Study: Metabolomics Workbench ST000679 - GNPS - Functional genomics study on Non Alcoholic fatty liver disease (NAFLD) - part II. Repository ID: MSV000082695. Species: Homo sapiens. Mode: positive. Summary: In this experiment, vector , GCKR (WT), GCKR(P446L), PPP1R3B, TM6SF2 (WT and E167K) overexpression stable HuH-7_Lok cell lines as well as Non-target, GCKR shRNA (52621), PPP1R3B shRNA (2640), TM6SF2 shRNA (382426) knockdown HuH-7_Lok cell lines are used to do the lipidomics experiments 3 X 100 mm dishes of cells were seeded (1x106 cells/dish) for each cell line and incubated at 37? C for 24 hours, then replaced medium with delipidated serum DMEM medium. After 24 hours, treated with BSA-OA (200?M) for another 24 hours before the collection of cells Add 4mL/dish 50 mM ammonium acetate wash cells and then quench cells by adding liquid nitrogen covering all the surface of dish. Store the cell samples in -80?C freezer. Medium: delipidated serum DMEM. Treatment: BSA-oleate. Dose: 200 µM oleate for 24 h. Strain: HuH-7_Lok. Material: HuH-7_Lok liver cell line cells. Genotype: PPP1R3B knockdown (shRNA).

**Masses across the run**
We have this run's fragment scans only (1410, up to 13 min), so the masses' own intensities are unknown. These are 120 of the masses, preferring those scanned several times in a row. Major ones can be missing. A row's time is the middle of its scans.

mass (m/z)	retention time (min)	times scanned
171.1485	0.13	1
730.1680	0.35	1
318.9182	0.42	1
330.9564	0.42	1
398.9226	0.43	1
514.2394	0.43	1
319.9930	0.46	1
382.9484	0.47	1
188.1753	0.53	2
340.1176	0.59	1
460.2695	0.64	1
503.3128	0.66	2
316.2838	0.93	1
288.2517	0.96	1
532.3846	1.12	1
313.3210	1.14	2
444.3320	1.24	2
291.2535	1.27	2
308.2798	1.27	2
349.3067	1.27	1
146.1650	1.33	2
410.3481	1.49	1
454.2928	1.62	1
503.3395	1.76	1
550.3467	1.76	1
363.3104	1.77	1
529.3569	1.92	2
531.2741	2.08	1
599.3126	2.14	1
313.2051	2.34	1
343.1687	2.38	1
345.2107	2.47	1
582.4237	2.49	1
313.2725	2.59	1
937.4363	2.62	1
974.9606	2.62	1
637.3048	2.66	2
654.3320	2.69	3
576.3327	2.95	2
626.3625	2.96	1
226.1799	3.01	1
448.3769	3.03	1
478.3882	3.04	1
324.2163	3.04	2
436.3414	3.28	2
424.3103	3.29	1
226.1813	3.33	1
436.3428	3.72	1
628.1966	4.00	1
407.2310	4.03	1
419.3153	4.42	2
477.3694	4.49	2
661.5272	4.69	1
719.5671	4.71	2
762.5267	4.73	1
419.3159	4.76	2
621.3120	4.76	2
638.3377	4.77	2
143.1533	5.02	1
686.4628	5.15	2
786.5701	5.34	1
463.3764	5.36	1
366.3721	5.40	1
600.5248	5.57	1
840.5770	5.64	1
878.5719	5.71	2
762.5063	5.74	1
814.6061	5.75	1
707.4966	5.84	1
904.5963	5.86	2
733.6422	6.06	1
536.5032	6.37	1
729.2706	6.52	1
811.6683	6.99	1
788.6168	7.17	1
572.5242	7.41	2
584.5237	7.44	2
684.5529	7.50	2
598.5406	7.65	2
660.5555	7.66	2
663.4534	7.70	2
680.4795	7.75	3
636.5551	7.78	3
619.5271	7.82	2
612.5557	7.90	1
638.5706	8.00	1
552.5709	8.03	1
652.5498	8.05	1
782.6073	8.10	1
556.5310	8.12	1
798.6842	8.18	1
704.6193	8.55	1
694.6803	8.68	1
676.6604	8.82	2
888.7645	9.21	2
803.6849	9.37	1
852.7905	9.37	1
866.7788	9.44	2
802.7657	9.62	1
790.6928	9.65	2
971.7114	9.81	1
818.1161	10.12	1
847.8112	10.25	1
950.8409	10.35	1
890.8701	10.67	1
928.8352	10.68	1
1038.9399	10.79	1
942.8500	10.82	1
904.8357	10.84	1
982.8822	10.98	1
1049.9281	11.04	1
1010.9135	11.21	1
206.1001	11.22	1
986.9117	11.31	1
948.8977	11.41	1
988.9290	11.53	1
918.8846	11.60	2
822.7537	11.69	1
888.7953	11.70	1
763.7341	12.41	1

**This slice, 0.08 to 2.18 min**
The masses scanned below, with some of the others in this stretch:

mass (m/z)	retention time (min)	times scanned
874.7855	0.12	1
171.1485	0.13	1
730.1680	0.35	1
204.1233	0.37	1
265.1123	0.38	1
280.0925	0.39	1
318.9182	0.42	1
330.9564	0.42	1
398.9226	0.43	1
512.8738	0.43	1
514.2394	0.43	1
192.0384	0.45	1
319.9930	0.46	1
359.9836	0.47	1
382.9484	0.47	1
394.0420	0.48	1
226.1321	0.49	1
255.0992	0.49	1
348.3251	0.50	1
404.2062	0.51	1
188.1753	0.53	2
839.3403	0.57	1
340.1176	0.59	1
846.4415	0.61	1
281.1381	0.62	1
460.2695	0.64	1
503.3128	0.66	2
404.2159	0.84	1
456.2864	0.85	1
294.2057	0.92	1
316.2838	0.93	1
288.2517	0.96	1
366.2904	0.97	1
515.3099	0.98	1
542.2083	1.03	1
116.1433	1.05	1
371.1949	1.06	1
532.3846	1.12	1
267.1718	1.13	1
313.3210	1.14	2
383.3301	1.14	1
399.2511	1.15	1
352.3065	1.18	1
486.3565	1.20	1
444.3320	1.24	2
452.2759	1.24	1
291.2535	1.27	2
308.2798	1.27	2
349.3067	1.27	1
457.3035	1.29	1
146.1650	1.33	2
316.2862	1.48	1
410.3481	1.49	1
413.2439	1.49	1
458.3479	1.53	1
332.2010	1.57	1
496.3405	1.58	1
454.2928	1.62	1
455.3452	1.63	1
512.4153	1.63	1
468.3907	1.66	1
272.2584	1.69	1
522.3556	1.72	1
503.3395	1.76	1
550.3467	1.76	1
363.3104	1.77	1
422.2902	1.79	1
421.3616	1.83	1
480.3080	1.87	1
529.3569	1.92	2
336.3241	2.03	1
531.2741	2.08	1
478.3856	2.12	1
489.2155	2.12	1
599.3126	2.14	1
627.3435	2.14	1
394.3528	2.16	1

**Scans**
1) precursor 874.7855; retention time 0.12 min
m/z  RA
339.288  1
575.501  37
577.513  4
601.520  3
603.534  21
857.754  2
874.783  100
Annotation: triacylglycerol; TG 52:3; C55H100O6; [M+NH4]+.
Fragment ions: m/z 874.783 precursor; m/z 857.754 C55H101O6+ (NH3 lost); m/z 603.534 C39H71O4+; m/z 601.520 C39H69O4+; m/z 575.501 C37H67O4+

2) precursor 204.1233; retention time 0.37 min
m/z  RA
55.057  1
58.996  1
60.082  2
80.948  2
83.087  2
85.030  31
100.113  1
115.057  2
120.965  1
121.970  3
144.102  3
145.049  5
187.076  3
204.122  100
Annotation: Best ion formula, uncertain: C9H18NO4+. The call may need more than this one scan.

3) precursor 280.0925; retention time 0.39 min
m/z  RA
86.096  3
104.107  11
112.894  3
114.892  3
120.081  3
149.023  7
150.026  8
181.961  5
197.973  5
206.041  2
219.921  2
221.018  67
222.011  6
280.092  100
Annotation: [M+Na]+ of C8H20NO6P, probably Glycero-3-phosphocholine, C[N+](C)(C)CCOP(=O)([O-])OCC(O)CO. Another ion of the same compound would help confirm this. Confidence 0.85.
Fragment ions: m/z 280.092 precursor; m/z 221.018 C5H11NaO6P+ (piece *CCOP(=O)([O-])OCC(O)CO); m/z 120.081 C8H10N+; m/z 104.107 C5H14NO+ choline; m/z 86.096 C5H12N+

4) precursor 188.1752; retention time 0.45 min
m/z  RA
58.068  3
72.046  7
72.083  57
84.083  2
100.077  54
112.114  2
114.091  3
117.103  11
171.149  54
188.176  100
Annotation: [M+H]+ of N1-Acetylspermidine (C9H21N3O); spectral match. CC(=O)NCCCNCCCCN. Class: Organic acids and derivatives / Carboximidic acids and derivatives.
Fragment ions: m/z 188.176 precursor; m/z 171.149 C9H19N2O+ (NH3 lost); m/z 117.103 C5H13N2O+ (piece *NCCCNC(C)=O); m/z 114.091 C6H12NO+ (C3H10N2 lost); m/z 100.077 C5H10NO+ (piece *CCCNC(C)=O)

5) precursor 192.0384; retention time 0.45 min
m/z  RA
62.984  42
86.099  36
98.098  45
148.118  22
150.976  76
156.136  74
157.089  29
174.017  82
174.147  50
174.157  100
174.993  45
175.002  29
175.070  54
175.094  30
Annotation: No confident match or formula.

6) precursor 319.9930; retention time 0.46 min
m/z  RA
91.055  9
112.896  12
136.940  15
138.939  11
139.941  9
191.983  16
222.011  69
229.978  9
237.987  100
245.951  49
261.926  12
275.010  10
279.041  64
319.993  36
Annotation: Likely inorganic or metal-containing ion. Confidence 0.80.

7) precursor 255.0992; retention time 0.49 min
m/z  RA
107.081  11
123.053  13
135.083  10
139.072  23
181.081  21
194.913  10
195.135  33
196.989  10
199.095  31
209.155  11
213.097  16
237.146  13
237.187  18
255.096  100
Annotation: Unassigned.

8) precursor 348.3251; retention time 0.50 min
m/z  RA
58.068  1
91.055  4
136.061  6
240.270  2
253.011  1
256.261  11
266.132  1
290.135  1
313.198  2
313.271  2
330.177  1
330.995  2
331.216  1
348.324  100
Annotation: Best ion formula, uncertain: C23H42NO+.

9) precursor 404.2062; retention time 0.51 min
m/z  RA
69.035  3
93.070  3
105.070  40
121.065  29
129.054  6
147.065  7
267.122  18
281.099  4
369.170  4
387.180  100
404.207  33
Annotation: C22H30NO6+; most likely C22H26O6 as [M+NH4]+. No structure assigned. Confidence 0.99.
Candidates for C22H26O6 [M+NH4]+, with the chance of each: 47% Cc1ccc(C2OC3COC(c4ccc(C)cc4)OC3C(C(O)CO)O2)cc1; 6% Cc1cccc(C2OC3COC(c4cccc(C)c4)OC3C(C(O)CO)O2)c1; 5% Cc1ccccc1C1OC2COC(c3ccccc3C)OC2C(C(O)CO)O1; 4% Cc1ccc(C2OCC(C3OC(c4ccc(C)cc4)OC3C(O)CO)O2)cc1; 38% other
Fragment ions: m/z 404.207 precursor; m/z 387.180 C22H27O6+ (NH3 lost); m/z 267.122 C14H19O5+; m/z 147.065 C6H11O4+; m/z 129.054 C6H9O3+; m/z 121.065 C8H9O+; m/z 105.070 C8H9+

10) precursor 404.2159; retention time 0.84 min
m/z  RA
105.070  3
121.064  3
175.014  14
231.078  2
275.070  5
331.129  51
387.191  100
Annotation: Formula candidates: C21H30N3O5+, score 0.33. Precursor loses NH3 to 387.191.

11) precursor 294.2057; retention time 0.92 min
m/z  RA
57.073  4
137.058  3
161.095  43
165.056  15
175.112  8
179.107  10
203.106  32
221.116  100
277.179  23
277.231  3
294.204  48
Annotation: The ion is C17H28NO3+. Confidence 1.00.
Fragment ions: m/z 294.204 precursor; m/z 277.179 C17H25O3+ (NH3 lost); m/z 221.116 C13H17O3+ (C4H11N lost); m/z 179.107 C11H15O2+; m/z 175.112 C12H15O+; m/z 161.095 C11H13O+

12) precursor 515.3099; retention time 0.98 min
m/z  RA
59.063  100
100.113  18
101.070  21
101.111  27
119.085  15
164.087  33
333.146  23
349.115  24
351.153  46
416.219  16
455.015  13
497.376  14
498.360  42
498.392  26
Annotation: By mass alone: 119.085 C9H11+, 101.070 C4H9N2O+, 100.113 C6H14N+.

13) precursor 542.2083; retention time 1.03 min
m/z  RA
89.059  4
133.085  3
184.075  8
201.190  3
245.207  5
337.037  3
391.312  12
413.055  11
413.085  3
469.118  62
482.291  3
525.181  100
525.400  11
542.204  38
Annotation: Precursor loses NH3 to 525.181.

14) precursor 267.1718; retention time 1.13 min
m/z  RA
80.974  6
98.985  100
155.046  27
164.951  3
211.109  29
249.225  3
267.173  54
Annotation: C12H27O4P, seen as [M+H]+; assigned to Tributyl phosphate, CCCCOP(=O)(OCCCC)OCCCC. Confidence 0.92.
Candidates for C12H27O4P [M+H]+, with the chance of each: 92% Tributyl phosphate, CCCCOP(=O)(OCCCC)OCCCC; 8% other
Fragment ions: m/z 267.173 precursor; m/z 211.109 C8H20O4P+ (piece *OP(=O)(OCCCC)OCCCC); m/z 155.046 C4H12O4P+; m/z 98.985 H4O4P+; m/z 80.974 H2O3P+

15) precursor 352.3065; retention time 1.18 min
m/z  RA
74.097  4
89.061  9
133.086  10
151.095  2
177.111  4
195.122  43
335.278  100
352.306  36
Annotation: C18H42NO5+; most likely C18H38O5 as [M+NH4]+. No structure assigned. Confidence 0.92.
Candidates for C18H38O5 [M+NH4]+, with the chance of each: 49% 2-[2-[2-(2-decoxyethoxy)ethoxy]ethoxy]ethanol, CCCCCCCCCCOCCOCCOCCOCCO; 4% 2-[2-[2-[2-(8-methylnonoxy)ethoxy]ethoxy]ethoxy]ethanol, CC(C)CCCCCCCOCCOCCOCCOCCO; 47% other
Fragment ions: m/z 352.306 precursor; m/z 335.278 C18H39O5+ (NH3 lost); m/z 195.122 C8H19O5+

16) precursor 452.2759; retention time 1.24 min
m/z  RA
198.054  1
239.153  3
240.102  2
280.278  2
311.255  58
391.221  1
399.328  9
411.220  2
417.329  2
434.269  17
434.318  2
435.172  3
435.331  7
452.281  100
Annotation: [M+H]+ of LPE 16:1, C21H42NO7P (rule-based lipid annotation). The chain is known only by its carbons and double bonds.
Fragment ions: m/z 452.281 precursor; m/z 434.269 C21H41NO6P+ (H2O lost); m/z 311.255 C19H35O3+

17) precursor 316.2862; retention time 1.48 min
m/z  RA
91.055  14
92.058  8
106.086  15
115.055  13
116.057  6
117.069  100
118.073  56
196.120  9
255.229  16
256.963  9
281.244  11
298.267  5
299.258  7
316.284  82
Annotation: The ion is C18H38NO3+. Confidence 0.99.
Fragment ions: m/z 316.284 precursor; m/z 299.258 C18H35O3+ (NH3 lost); m/z 117.069 C9H9+; m/z 106.086 C4H12NO2+; m/z 91.055 C7H7+

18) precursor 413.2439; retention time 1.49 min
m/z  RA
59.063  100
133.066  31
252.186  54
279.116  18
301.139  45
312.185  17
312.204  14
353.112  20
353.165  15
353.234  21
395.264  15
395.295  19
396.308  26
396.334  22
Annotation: Best ion formula, uncertain: C24H33N2O4+.

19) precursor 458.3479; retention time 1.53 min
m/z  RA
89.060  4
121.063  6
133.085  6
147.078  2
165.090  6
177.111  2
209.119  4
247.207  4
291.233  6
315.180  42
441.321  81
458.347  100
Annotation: C25H48NO6+; most likely C25H44O6 as [M+NH4]+. No structure assigned. Confidence 0.99.
Candidates for C25H44O6 [M+NH4]+, with the chance of each: 50% CCCCCCC(C)(C)c1ccc(OCCOCCOCCOCCOCCO)cc1; 6% CCCCCCCCCc1ccc(OCCOCCOCCOCCOCCO)cc1; 4% CCC(C)CCC(CC)c1ccc(OCCOCCOCCOCCOCCO)cc1; 4% CCCCCC(C)(CC)c1ccc(OCCOCCOCCOCCOCCO)cc1; 36% other
Fragment ions: m/z 458.347 precursor; m/z 441.321 C25H45O6+ (NH3 lost); m/z 315.180 C16H27O6+; m/z 165.090 C10H13O2+

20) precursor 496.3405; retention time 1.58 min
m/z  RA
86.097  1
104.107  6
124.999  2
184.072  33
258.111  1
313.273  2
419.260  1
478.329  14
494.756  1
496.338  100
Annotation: Lipid: LPC 16:0 (C24H50NO7P, [M+H]+). The spectrum gives chain length, not branching or attachment site.
Fragment ions: m/z 496.338 precursor; m/z 478.329 C24H49NO6P+ (H2O lost); m/z 313.273 C19H37O3+; m/z 184.072 C5H15NO4P+; m/z 124.999 C2H6O4P+; m/z 104.107 C5H14NO+

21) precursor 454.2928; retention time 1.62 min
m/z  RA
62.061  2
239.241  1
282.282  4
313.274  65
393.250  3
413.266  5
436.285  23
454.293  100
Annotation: Lipid: LPE 16:0 (C21H44NO7P, [M+H]+). Branching and the place of the chain on the backbone are not determined.
Fragment ions: m/z 454.293 precursor; m/z 413.266 C19H42O7P+ (C2H3N lost); m/z 313.274 C19H37O3+

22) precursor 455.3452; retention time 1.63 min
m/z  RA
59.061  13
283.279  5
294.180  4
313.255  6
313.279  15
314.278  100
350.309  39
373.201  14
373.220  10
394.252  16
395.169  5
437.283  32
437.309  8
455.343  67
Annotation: Best ion formula, uncertain: C25H47N2O5+. Another ion of the same compound would help confirm this.

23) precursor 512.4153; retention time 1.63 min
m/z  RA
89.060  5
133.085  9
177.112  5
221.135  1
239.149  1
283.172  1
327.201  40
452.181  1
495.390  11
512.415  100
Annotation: C26H58NO8+; most likely C26H54O8 as [M+NH4]+. No structure assigned. Confidence 0.97. Class: Organooxygen compounds.
Candidates for C26H54O8 [M+NH4]+, with the chance of each: 18% Dodecylheptaglycol, CCCCCCCCCCCCOCCOCCOCCOCCOCCOCCOCCO; 7% CCCCCCCCCCC(C)OCCOCCOCCOCCOCCOCCOCCO (in silico); 6% CCCCCCCC(CCCC)OCCOCCOCCOCCOCCOCCOCCO; 69% other
Fragment ions: m/z 512.415 precursor; m/z 495.390 C26H55O8+ (NH3 lost); m/z 327.201 C14H31O8+; m/z 177.112 C8H17O4+; m/z 133.085 C6H13O3+; m/z 89.060 C4H9O2+

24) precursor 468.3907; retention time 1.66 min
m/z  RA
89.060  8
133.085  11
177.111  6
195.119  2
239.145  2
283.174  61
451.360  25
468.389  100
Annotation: C24H54NO7+; most likely C24H50O7 as [M+NH4]+. No structure assigned. Confidence 0.98. Class: Organooxygen compounds.
Candidates for C24H50O7 [M+NH4]+, with the chance of each: 45% Hexaethylene glycol monododecyl ether, CCCCCCCCCCCCOCCOCCOCCOCCOCCOCCO; 4% CCCCCCCCCCC(C)OCCOCCOCCOCCOCCOCCO (in silico); 3% CCCCCCCC(CCCC)OCCOCCOCCOCCOCCOCCO; 48% other
Fragment ions: m/z 468.389 precursor; m/z 451.360 C24H51O7+ (NH3 lost); m/z 283.174 C12H27O7+

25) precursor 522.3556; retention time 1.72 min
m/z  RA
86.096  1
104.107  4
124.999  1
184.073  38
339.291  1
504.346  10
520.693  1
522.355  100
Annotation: LPC 18:1, C26H52NO7P, [M+H]+; lysophosphatidylcholine by its class-specific fragments.
Fragment ions: m/z 522.355 precursor; m/z 504.346 C26H51NO6P+ (H2O lost); m/z 184.073 C5H15NO4P+; m/z 104.107 C5H14NO+

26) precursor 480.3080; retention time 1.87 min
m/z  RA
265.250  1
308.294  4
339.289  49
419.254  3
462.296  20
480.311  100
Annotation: Lipid: LPE 18:1 (C23H46NO7P, [M+H]+).
Fragment ions: m/z 480.311 precursor; m/z 462.296 C23H45NO6P+ (H2O lost); m/z 419.254 C21H40O6P+ (C2H7NO lost); m/z 339.289 C21H39O3+; m/z 308.294 C20H38NO+

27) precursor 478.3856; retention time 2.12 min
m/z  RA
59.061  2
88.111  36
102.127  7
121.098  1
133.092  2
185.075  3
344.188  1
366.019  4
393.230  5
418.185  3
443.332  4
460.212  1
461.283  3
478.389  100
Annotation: By mass alone: 102.127 C6H16N+, 88.111 C5H14N+, 59.061 C2H7N2+.

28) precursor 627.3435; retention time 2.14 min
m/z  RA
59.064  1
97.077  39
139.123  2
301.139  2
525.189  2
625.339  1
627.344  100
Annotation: By mass alone: 139.123 C8H15N2+, 97.077 C5H9N2+.

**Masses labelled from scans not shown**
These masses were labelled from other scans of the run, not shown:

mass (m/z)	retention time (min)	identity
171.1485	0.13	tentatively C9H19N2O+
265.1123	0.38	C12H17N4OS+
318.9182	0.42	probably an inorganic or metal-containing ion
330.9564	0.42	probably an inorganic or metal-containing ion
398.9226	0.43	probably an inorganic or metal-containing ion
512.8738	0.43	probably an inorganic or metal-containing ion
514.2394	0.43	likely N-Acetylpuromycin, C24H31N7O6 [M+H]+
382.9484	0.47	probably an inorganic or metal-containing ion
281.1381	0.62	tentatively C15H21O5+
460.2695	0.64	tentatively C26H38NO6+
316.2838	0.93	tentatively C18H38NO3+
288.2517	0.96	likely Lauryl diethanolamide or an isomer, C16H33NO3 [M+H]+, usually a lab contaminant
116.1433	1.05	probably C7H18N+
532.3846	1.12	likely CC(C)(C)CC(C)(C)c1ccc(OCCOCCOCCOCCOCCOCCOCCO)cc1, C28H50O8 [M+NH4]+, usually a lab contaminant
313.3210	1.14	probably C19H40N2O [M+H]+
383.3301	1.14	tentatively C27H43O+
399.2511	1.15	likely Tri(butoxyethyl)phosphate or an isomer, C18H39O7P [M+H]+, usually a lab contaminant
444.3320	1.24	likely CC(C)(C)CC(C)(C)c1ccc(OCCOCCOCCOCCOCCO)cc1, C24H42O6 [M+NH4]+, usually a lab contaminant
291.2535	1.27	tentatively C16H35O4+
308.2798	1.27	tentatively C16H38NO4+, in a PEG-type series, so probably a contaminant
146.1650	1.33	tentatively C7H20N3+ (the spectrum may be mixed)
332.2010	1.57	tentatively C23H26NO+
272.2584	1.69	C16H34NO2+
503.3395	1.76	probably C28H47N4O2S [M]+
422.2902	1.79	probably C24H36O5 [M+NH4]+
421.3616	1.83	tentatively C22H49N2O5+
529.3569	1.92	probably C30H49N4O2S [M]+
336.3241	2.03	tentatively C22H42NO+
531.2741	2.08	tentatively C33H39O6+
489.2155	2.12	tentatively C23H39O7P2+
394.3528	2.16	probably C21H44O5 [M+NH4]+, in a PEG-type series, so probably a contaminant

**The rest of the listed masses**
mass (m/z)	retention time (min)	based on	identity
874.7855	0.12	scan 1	TG 52:3, C55H100O6 [M+NH4]+
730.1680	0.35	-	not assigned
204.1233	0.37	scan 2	tentatively C9H18NO4+
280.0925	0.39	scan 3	likely Glycero-3-phosphocholine, C8H20NO6P [M+Na]+
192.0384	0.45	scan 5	not assigned
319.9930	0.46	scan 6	probably an inorganic or metal-containing ion
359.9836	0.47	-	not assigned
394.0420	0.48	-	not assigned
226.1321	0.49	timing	probably [M+K]+ of the molecule that gives 188.1753 (putatively N1-Acetylspermidine)
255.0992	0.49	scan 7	not assigned
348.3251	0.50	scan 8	tentatively C23H42NO+
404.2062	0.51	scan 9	probably C22H26O6 [M+NH4]+
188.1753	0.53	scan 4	putatively N1-Acetylspermidine, C9H21N3O [M+H]+
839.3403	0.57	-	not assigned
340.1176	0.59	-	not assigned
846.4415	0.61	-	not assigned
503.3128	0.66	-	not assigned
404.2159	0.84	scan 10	not assigned
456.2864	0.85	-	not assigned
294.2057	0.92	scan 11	C17H28NO3+
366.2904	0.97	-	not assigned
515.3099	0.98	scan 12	not assigned
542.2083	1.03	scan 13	not assigned
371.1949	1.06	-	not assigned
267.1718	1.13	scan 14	Tributyl phosphate, C12H27O4P [M+H]+, usually a lab contaminant
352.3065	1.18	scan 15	probably C18H38O5 [M+NH4]+, in a PEG-type series, so probably a contaminant
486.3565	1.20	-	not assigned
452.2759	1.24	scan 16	LPE 16:1, C21H42NO7P [M+H]+
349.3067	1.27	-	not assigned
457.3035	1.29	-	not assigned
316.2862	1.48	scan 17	C18H38NO3+
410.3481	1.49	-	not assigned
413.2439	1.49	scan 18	tentatively C24H33N2O4+
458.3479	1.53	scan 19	probably C25H44O6 [M+NH4]+
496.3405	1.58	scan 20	LPC 16:0, C24H50NO7P [M+H]+
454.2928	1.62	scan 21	LPE 16:0, C21H44NO7P [M+H]+
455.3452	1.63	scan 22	tentatively C25H47N2O5+
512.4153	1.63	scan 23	probably C26H54O8 [M+NH4]+, in a PEG-type series, so probably a contaminant
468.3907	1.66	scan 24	probably C24H50O7 [M+NH4]+, in a PEG-type series, so probably a contaminant
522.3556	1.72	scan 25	LPC 18:1, C26H52NO7P [M+H]+
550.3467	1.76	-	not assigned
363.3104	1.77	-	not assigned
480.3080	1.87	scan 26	LPE 18:1, C23H46NO7P [M+H]+
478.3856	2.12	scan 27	not assigned
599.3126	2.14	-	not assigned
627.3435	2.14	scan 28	not assigned

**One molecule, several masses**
- At 0.53 min, 2 masses probably come from one molecule, putatively N1-Acetylspermidine (C9H21N3O): 188.1753 [M+H]+ and 226.1321 [M+K]+.